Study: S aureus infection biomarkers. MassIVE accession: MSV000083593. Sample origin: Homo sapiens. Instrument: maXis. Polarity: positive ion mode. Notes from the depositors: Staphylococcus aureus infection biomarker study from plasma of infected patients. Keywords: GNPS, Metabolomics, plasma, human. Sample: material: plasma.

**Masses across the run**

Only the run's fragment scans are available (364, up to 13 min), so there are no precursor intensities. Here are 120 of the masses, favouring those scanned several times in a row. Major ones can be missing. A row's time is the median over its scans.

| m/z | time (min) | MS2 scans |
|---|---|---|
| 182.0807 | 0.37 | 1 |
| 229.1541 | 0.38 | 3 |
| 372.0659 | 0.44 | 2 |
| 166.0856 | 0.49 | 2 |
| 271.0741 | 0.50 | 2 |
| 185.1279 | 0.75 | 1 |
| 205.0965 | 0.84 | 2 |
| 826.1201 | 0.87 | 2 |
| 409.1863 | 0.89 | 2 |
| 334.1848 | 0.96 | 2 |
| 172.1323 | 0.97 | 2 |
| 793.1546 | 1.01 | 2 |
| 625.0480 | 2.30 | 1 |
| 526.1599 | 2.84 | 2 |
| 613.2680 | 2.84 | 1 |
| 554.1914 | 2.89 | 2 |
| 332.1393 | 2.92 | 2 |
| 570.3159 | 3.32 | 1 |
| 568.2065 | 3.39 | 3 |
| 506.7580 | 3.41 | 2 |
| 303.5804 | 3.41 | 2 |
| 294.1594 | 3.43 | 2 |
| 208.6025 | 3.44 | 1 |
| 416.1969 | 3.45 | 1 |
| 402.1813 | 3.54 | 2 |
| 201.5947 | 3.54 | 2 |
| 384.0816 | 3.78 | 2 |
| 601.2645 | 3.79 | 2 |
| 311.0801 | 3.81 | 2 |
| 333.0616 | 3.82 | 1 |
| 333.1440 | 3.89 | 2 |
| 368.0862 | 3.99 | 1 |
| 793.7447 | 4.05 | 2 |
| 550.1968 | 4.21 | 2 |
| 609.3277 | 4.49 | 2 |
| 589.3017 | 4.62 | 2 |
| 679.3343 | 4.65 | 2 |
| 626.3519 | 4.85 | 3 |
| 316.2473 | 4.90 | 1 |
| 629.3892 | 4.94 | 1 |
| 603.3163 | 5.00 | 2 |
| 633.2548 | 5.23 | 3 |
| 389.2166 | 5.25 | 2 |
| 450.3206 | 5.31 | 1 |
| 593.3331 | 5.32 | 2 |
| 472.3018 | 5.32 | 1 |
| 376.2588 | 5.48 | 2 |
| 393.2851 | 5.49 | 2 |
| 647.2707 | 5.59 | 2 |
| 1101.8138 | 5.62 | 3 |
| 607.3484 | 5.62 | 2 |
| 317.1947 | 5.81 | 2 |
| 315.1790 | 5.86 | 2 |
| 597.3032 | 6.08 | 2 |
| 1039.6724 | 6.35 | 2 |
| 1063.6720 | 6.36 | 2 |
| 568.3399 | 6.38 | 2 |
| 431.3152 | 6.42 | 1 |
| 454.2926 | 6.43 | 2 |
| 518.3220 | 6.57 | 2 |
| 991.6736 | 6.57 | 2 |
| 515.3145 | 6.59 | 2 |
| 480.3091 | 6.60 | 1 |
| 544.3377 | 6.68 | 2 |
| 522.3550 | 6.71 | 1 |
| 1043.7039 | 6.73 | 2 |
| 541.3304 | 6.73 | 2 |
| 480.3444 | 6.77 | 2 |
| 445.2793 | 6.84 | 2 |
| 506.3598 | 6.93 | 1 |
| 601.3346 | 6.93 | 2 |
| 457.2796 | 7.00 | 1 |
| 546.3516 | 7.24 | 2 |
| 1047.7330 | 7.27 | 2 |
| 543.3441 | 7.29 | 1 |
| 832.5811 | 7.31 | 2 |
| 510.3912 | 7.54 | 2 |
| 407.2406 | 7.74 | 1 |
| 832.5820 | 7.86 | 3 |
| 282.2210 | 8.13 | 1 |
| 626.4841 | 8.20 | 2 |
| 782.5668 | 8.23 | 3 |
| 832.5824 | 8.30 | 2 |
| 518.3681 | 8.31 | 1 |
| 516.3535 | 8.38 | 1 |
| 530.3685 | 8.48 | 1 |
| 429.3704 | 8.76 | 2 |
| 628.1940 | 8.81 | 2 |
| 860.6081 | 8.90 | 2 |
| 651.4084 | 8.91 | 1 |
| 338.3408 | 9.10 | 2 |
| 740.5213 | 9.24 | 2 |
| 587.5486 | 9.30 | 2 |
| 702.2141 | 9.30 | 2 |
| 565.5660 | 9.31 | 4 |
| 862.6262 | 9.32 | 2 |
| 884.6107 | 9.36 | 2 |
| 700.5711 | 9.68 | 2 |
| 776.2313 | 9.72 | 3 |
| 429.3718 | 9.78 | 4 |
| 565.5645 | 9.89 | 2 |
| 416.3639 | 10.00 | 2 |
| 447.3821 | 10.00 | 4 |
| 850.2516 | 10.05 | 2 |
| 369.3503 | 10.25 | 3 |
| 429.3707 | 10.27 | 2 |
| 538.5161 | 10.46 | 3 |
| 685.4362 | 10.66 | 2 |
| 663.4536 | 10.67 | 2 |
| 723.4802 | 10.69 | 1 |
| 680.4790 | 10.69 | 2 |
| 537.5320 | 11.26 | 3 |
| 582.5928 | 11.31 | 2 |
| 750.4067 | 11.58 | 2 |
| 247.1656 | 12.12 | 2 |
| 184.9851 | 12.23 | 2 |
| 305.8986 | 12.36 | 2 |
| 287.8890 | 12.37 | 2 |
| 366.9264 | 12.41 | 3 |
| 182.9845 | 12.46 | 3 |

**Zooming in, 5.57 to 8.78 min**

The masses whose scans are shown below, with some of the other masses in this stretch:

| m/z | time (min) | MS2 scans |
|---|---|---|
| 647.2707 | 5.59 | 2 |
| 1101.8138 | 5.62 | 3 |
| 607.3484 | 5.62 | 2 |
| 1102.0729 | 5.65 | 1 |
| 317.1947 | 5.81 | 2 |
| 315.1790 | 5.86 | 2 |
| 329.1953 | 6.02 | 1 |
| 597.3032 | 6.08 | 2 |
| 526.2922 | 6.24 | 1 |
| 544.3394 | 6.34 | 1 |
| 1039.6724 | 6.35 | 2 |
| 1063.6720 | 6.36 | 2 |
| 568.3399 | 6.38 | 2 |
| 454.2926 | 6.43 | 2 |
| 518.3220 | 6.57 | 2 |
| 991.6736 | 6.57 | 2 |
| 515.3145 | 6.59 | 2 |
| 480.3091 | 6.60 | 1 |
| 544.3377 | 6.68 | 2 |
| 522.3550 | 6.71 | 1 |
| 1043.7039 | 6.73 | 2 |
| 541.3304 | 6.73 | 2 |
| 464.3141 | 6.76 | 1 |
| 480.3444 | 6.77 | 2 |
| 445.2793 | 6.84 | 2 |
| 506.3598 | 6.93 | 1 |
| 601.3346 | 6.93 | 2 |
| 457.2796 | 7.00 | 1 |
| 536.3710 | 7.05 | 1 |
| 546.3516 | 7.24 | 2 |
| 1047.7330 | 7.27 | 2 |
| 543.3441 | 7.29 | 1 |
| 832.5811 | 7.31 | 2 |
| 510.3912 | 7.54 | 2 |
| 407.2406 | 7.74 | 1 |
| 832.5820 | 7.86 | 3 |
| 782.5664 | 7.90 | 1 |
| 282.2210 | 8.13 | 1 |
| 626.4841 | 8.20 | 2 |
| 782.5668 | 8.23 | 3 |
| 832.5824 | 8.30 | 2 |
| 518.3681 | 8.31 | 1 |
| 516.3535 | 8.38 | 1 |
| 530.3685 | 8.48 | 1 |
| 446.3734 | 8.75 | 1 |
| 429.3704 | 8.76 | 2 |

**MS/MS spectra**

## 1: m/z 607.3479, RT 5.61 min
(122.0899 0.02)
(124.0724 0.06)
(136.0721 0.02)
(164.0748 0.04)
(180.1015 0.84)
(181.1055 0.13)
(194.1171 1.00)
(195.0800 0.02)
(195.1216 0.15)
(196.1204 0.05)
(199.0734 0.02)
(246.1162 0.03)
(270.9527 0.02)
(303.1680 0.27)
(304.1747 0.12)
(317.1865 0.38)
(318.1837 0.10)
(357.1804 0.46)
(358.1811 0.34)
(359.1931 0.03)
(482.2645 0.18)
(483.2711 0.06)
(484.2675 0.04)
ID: Ion C34H47N4O6+, likely [M+H]+ of C34H46N4O6; structure open. Confidence 0.96. Likely class: Tetrapyrroles and derivatives.
Peak assignments:
- 483.2711 C29H39O6+
- 358.1811 C24H24NO2+
- 357.1804 C20H25N2O4+
- 318.1837 C22H24NO+
- 317.1865 C18H25N2O3+
- 304.1747 C14H26NO6+
- 303.1680 C17H23N2O3+
- 194.1171 C11H16NO2+
- 180.1015 C10H14NO2+

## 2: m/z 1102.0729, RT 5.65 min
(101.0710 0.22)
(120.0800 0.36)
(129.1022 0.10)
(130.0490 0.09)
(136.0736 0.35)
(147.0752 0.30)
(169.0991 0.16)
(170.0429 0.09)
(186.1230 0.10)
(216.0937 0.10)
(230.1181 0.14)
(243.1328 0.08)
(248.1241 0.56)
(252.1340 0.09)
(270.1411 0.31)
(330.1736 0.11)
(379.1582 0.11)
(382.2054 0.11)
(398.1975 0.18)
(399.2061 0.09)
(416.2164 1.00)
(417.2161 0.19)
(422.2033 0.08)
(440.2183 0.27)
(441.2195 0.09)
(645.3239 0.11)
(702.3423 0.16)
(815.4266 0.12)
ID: Low-mass fragments fit 147.0752 C5H11N2O3+, 130.0490 C5H8NO3+, 120.0800 C8H10N+, 101.0710 C4H9N2O+. Often a marker: 120.0800 (phenylalanine immonium); isomers are possible.

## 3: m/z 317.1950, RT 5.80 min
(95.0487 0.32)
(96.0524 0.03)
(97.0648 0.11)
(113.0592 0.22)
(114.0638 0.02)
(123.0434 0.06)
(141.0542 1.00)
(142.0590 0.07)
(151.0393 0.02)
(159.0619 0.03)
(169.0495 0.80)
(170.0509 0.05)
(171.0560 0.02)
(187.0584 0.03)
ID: Ion C16H29O6+, likely [M+H]+ of C16H28O6; structure open. Confidence 0.98.
Peak assignments:
- 169.0495 C8H9O4+
- 141.0542 C7H9O3+
- 123.0434 C7H7O2+
- 113.0592 C6H9O2+
- 97.0648 C6H9O+
- 95.0487 C6H7O+

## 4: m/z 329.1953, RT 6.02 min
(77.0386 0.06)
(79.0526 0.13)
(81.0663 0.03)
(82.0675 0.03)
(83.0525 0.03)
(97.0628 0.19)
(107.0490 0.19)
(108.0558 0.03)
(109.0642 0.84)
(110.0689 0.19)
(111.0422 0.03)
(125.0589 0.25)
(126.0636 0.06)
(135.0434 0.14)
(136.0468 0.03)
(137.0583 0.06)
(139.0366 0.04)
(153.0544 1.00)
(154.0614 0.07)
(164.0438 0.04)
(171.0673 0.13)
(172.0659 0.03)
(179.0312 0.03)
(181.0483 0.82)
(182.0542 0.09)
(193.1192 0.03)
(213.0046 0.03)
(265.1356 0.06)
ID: Ion C17H29O6+, likely [M+H]+ of C17H28O6; structure open. Confidence 0.97. Likely class: Carboxylic acids and derivatives.
Chance of each structure for C17H28O6 [M+H]+:
- 3,5-bis(butoxycarbonyl)cyclohexane-1-carboxylic acid, CCCCOC(=O)C1CC(C(=O)O)CC(C(=O)OCCCC)C1, p=8%
- CC(C)COC(=O)C1CCCC(C(=O)O)C1C(=O)OCC(C)C, p=6%
- 2,3-bis(butoxycarbonyl)cyclohexane-1-carboxylic acid, CCCCOC(=O)C1CCCC(C(=O)O)C1C(=O)OCCCC, p=6%
- 2,6-bis(butoxycarbonyl)cyclohexane-1-carboxylic acid, CCCCOC(=O)C1CCCC(C(=O)OCCCC)C1C(=O)O, p=5%
- 3,4-bis(butoxycarbonyl)cyclohexane-1-carboxylic acid, CCCCOC(=O)C1CCC(C(=O)O)CC1C(=O)OCCCC, p=5%
- other, p=70%
Peak assignments:
- 181.0483 C9H9O4+
- 153.0544 C8H9O3+
- 137.0583 C8H9O2+
- 135.0434 C8H7O2+
- 125.0589 C7H9O2+
- 109.0642 C7H9O+
- 107.0490 C7H7O+
- 77.0386 C6H5+

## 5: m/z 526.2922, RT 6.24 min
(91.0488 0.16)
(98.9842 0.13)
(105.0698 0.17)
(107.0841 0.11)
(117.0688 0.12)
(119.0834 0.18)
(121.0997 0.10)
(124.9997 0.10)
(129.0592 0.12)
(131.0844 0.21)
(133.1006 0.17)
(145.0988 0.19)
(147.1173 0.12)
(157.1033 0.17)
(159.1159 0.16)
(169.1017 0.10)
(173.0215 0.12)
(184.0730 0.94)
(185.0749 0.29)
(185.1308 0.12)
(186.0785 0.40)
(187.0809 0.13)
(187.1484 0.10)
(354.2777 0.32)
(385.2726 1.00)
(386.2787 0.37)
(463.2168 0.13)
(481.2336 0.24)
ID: Ion formula C27H45NO7P+; adduct and structure open. Confidence 0.99. Likely class: Glycerophospholipids.
Peak assignments:
- 481.2336 C25H38O7P+
- 385.2726 C25H37O3+
- 187.1484 C14H19+
- 185.1308 C14H17+
- 184.0730 C5H15NO4P+
- 169.1017 C13H13+
- 159.1159 C12H15+
- 147.1173 C11H15+
- 133.1006 C10H13+
- 131.0844 C10H11+
- 124.9997 C2H6O4P+
- 121.0997 C9H13+
- 117.0688 C9H9+
- 107.0841 C8H11+
- 105.0698 C8H9+
- 98.9842 H4O4P+

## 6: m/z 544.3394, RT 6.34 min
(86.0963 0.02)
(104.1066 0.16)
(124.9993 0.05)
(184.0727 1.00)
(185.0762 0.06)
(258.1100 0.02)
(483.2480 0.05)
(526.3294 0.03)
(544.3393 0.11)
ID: [M+H]+ of LPC 20:4, C28H50NO7P (rule-based lipid annotation). The chain is known only by its carbons and double bonds.
Peak assignments:
- 544.3393 precursor
- 184.0727 C5H15NO4P+
- 124.9993 C2H6O4P+
- 104.1066 C5H14NO+

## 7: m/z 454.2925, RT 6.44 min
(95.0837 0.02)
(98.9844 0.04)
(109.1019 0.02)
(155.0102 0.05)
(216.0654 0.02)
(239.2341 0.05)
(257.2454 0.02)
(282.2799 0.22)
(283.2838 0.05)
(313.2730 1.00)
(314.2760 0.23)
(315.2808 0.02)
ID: Lipid: LPE 16:0 (C21H44NO7P, [M+H]+).
Peak assignments:
- 313.2730 C19H37O3+
- 282.2799 C18H36NO+
- 155.0102 C3H8O5P+
- 98.9844 H4O4P+

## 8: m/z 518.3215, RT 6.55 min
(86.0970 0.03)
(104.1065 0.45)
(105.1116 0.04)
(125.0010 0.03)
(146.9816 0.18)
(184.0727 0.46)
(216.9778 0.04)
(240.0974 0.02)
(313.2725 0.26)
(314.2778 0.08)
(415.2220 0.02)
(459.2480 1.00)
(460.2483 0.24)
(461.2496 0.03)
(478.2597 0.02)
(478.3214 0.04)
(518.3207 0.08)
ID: [M+Na]+ of C24H50NO7P. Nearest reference: LPC 16:0; the fit is partial. Compound class: lysophosphatidylcholine.
Peak assignments:
- 518.3207 precursor
- 459.2480 C21H41NaO7P+
- 415.2220 C19H37NaO6P+
- 313.2725 C19H37O3+
- 146.9816 C2H5NaO4P+
- 104.1065 C5H14NO+
- 86.0970 C5H12N+

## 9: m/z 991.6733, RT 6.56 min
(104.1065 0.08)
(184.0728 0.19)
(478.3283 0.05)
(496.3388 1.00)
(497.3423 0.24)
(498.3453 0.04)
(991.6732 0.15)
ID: Appears at about the same time as scan 8, and the two masses fit one molecule, C24H50NO7P, as [M+Na]+ there and [2M+H]+ here. The ion is then C48H101N2O14P2+.
Peak assignments:
- 991.6732 precursor
- 184.0728 C5H15NO4P+
- 104.1065 C5H14NO+

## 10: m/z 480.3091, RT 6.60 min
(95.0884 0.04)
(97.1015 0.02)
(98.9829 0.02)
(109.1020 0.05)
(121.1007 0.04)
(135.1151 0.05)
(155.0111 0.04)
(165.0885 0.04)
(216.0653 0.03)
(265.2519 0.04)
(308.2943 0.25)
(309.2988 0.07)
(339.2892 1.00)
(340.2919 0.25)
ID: Level 3: LPE 18:1 | C23H46NO7P | [M+H]+.
Peak assignments:
- 339.2892 C21H39O3+
- 308.2943 C20H38NO+
- 265.2519 C18H33O+
- 121.1007 C9H13+

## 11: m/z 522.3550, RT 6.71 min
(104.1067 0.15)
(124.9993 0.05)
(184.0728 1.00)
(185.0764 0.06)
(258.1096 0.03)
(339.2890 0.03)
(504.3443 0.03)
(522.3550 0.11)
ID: LPC 18:1, C26H52NO7P, [M+H]+; lysophosphatidylcholine by its class-specific fragments.
Peak assignments:
- 522.3550 precursor
- 184.0728 C5H15NO4P+
- 124.9993 C2H6O4P+
- 104.1067 C5H14NO+

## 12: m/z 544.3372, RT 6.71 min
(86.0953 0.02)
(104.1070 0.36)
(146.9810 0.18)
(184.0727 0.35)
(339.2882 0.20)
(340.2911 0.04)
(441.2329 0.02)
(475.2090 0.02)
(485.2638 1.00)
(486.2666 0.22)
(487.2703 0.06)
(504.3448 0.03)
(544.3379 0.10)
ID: Comes out with scan 11, and together they fit one molecule, C26H52NO7P, as [M+H]+ there and [M+Na]+ here. The ion is then C26H52NNaO7P+.
Peak assignments:
- 544.3379 precursor
- 485.2638 C23H43NaO7P+
- 339.2882 C21H39O3+
- 146.9810 C2H5NaO4P+
- 104.1070 C5H14NO+

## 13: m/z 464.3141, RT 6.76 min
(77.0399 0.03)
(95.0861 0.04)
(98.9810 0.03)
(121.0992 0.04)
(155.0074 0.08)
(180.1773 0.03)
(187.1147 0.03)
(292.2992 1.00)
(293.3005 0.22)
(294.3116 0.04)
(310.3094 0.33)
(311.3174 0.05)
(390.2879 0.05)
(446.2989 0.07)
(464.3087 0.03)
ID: Ion C23H47NO6P+, likely [M+H]+ of C23H46NO6P; structure open. Confidence 0.98. Likely class: Glycerophospholipids.
Chance of each structure for C23H46NO6P [M+H]+:
- CCCCCC=CCC=CCCCCCCCCNCCOP(=O)(O)OCC(O)CO (in silico), p=14%
- other, p=86%
Peak assignments:
- 464.3087 precursor
- 446.2989 C23H45NO5P+
- 310.3094 C20H40NO+
- 292.2992 C20H38N+
- 95.0861 C7H11+

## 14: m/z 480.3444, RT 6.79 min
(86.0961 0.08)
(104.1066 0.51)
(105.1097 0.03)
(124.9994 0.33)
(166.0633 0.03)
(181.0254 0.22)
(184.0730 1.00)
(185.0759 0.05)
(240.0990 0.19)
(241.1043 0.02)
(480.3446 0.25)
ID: Ion formula C24H51NO6P+; adduct and structure open. Confidence 1.00. Likely class: Glycerophospholipids.
Peak assignments:
- 480.3446 precursor
- 240.0990 C8H19NO5P+
- 184.0730 C5H15NO4P+
- 181.0254 C5H10O5P+
- 124.9994 C2H6O4P+
- 104.1066 C5H14NO+
- 86.0961 C5H12N+

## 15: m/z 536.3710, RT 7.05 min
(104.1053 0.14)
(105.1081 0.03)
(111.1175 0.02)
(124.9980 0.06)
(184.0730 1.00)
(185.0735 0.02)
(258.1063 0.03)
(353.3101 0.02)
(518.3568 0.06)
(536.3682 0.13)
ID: Lipid: LPC 19:1 (C27H54NO7P, [M+H]+).
Peak assignments:
- 536.3682 precursor
- 518.3568 C27H53NO6P+
- 184.0730 C5H15NO4P+

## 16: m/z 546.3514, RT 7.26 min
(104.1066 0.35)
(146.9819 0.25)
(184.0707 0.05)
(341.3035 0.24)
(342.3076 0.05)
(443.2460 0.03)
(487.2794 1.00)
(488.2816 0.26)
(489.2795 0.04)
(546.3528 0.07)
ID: LPC 18:0, C26H54NO7P, [M+Na]+ (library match). Belongs to lysophosphatidylcholine.
Peak assignments:
- 546.3528 precursor
- 487.2794 C23H45NaO7P+
- 341.3035 C21H41O3+
- 146.9819 C2H5NaO4P+
- 104.1066 C5H14NO+

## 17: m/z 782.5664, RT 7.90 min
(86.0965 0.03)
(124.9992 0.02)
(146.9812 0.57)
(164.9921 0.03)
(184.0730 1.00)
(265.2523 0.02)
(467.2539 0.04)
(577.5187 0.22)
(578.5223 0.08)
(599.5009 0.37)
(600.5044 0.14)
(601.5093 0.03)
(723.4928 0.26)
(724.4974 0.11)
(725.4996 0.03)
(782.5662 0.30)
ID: Ion formula C42H82NNaO8P+; adduct and structure open. Confidence 0.97. Likely class: Glycerophospholipids.
Peak assignments:
- 782.5662 precursor
- 723.4928 C39H73NaO8P+
- 146.9812 C2H5NaO4P+

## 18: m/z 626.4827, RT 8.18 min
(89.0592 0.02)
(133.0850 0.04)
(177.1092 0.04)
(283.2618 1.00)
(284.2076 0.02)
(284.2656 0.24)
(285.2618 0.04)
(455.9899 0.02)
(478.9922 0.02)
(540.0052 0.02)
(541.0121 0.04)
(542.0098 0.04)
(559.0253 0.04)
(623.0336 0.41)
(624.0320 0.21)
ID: Tentatively CCCCCCCCCCCCCCCC(=O)OCCOCCOCCOCCOCCOCCOCCOCCO or a related isomer (C32H64O10, [M+NH4]+). This scan alone may not settle the call. Confidence 0.58.
Peak assignments:
- 283.2618 C18H35O2+
- 133.0850 C6H13O3+

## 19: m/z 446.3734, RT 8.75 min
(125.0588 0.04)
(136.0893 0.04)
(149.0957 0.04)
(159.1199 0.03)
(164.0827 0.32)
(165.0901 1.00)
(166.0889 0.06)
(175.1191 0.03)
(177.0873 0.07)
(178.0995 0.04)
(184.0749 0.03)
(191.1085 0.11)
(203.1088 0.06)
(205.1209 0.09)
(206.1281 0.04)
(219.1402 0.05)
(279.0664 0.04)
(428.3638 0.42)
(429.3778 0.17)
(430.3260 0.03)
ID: Losses from the precursor: H2O to 428.3638. Ranked ion formulas (unconfirmed): C27H48N3O2+, score 0.86; C25H53NO3P+, score 0.10. Top candidate: [M+H]+ of C27H47N3O2. Under C27H48N3O2+: assigned product ions: 428.3638 C27H46N3O+, 206.1281 C11H16N3O+, 205.1209 C13H17O2+, 165.0901 C10H13O2+, 149.0957 C10H13O+.

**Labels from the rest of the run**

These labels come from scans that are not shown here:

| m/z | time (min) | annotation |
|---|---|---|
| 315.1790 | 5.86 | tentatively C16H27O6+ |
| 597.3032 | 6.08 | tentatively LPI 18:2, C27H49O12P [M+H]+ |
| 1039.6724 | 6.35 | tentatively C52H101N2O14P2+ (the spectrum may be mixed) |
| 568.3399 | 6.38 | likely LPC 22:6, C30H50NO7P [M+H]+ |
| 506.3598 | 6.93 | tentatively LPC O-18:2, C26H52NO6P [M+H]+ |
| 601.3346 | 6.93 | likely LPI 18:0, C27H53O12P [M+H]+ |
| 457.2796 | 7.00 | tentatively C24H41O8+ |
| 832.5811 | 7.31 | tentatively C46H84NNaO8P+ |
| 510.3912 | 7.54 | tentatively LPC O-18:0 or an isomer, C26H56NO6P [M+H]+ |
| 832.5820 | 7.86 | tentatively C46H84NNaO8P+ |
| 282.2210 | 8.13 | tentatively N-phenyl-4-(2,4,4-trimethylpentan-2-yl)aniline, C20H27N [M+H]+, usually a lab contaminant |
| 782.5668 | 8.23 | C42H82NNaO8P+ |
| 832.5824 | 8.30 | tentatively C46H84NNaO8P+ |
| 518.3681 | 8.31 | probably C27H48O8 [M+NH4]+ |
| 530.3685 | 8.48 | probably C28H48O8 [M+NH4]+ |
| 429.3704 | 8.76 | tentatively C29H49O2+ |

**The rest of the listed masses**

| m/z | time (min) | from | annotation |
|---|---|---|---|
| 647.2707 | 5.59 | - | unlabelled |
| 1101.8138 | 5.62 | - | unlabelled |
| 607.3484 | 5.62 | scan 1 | probably C34H46N4O6 [M+H]+ |
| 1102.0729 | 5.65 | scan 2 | unlabelled |
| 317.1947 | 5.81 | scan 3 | probably C16H28O6 [M+H]+ |
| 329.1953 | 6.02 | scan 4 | probably C17H28O6 [M+H]+ |
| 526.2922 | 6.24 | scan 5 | C27H45NO7P+ |
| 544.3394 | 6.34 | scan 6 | LPC 20:4, C28H50NO7P [M+H]+ |
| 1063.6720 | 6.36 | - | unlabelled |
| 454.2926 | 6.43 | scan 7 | LPE 16:0, C21H44NO7P [M+H]+ |
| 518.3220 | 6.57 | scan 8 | tentatively LPC 16:0 or an isomer, C24H50NO7P [M+Na]+ |
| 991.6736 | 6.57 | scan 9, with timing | probably [2M+H]+ of the molecule that gives 518.3220 (tentatively LPC 16:0 or an isomer) |
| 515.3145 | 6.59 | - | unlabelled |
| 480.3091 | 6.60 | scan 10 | LPE 18:1, C23H46NO7P [M+H]+ |
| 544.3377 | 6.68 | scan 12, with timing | probably [M+Na]+ of the molecule that gives 522.3550 (LPC 18:1) |
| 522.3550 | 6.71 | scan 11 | LPC 18:1, C26H52NO7P [M+H]+ |
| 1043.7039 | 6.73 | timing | probably [2M+H]+ of the molecule that gives 522.3550 (LPC 18:1) |
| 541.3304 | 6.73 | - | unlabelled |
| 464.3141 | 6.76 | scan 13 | probably C23H46NO6P [M+H]+ |
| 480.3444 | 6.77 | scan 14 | C24H51NO6P+ |
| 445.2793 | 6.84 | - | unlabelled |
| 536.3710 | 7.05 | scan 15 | LPC 19:1, C27H54NO7P [M+H]+ |
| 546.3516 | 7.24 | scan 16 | putatively LPC 18:0, C26H54NO7P [M+Na]+ |
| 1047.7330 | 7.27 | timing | probably [2M+H]+ of the molecule that gives 546.3516 (putatively LPC 18:0) |
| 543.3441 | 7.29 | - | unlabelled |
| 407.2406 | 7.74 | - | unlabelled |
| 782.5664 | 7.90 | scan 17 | C42H82NNaO8P+ |
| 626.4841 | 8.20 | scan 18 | tentatively CCCCCCCCCCCCCCCC(=O)OCCOCCOCCOCCOCCOCCOCCOCCO or an isomer, C32H64O10 [M+NH4]+, usually a lab contaminant |
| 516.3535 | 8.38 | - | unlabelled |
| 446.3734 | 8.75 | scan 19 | unlabelled |

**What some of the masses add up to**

- At 6.57 min, 2 masses probably come from one molecule, tentatively LPC 16:0 or an isomer (C24H50NO7P): 518.3220 [M+Na]+ and 991.6736 [2M+H]+.
- At 6.71 min, 3 masses probably come from one molecule, LPC 18:1 (C26H52NO7P): 522.3550 [M+H]+, 544.3377 [M+Na]+ and 1043.7039 [2M+H]+.
- At 7.24 min, 2 masses probably come from one molecule, putatively LPC 18:0 (C26H54NO7P): 546.3516 [M+Na]+ and 1047.7330 [2M+H]+.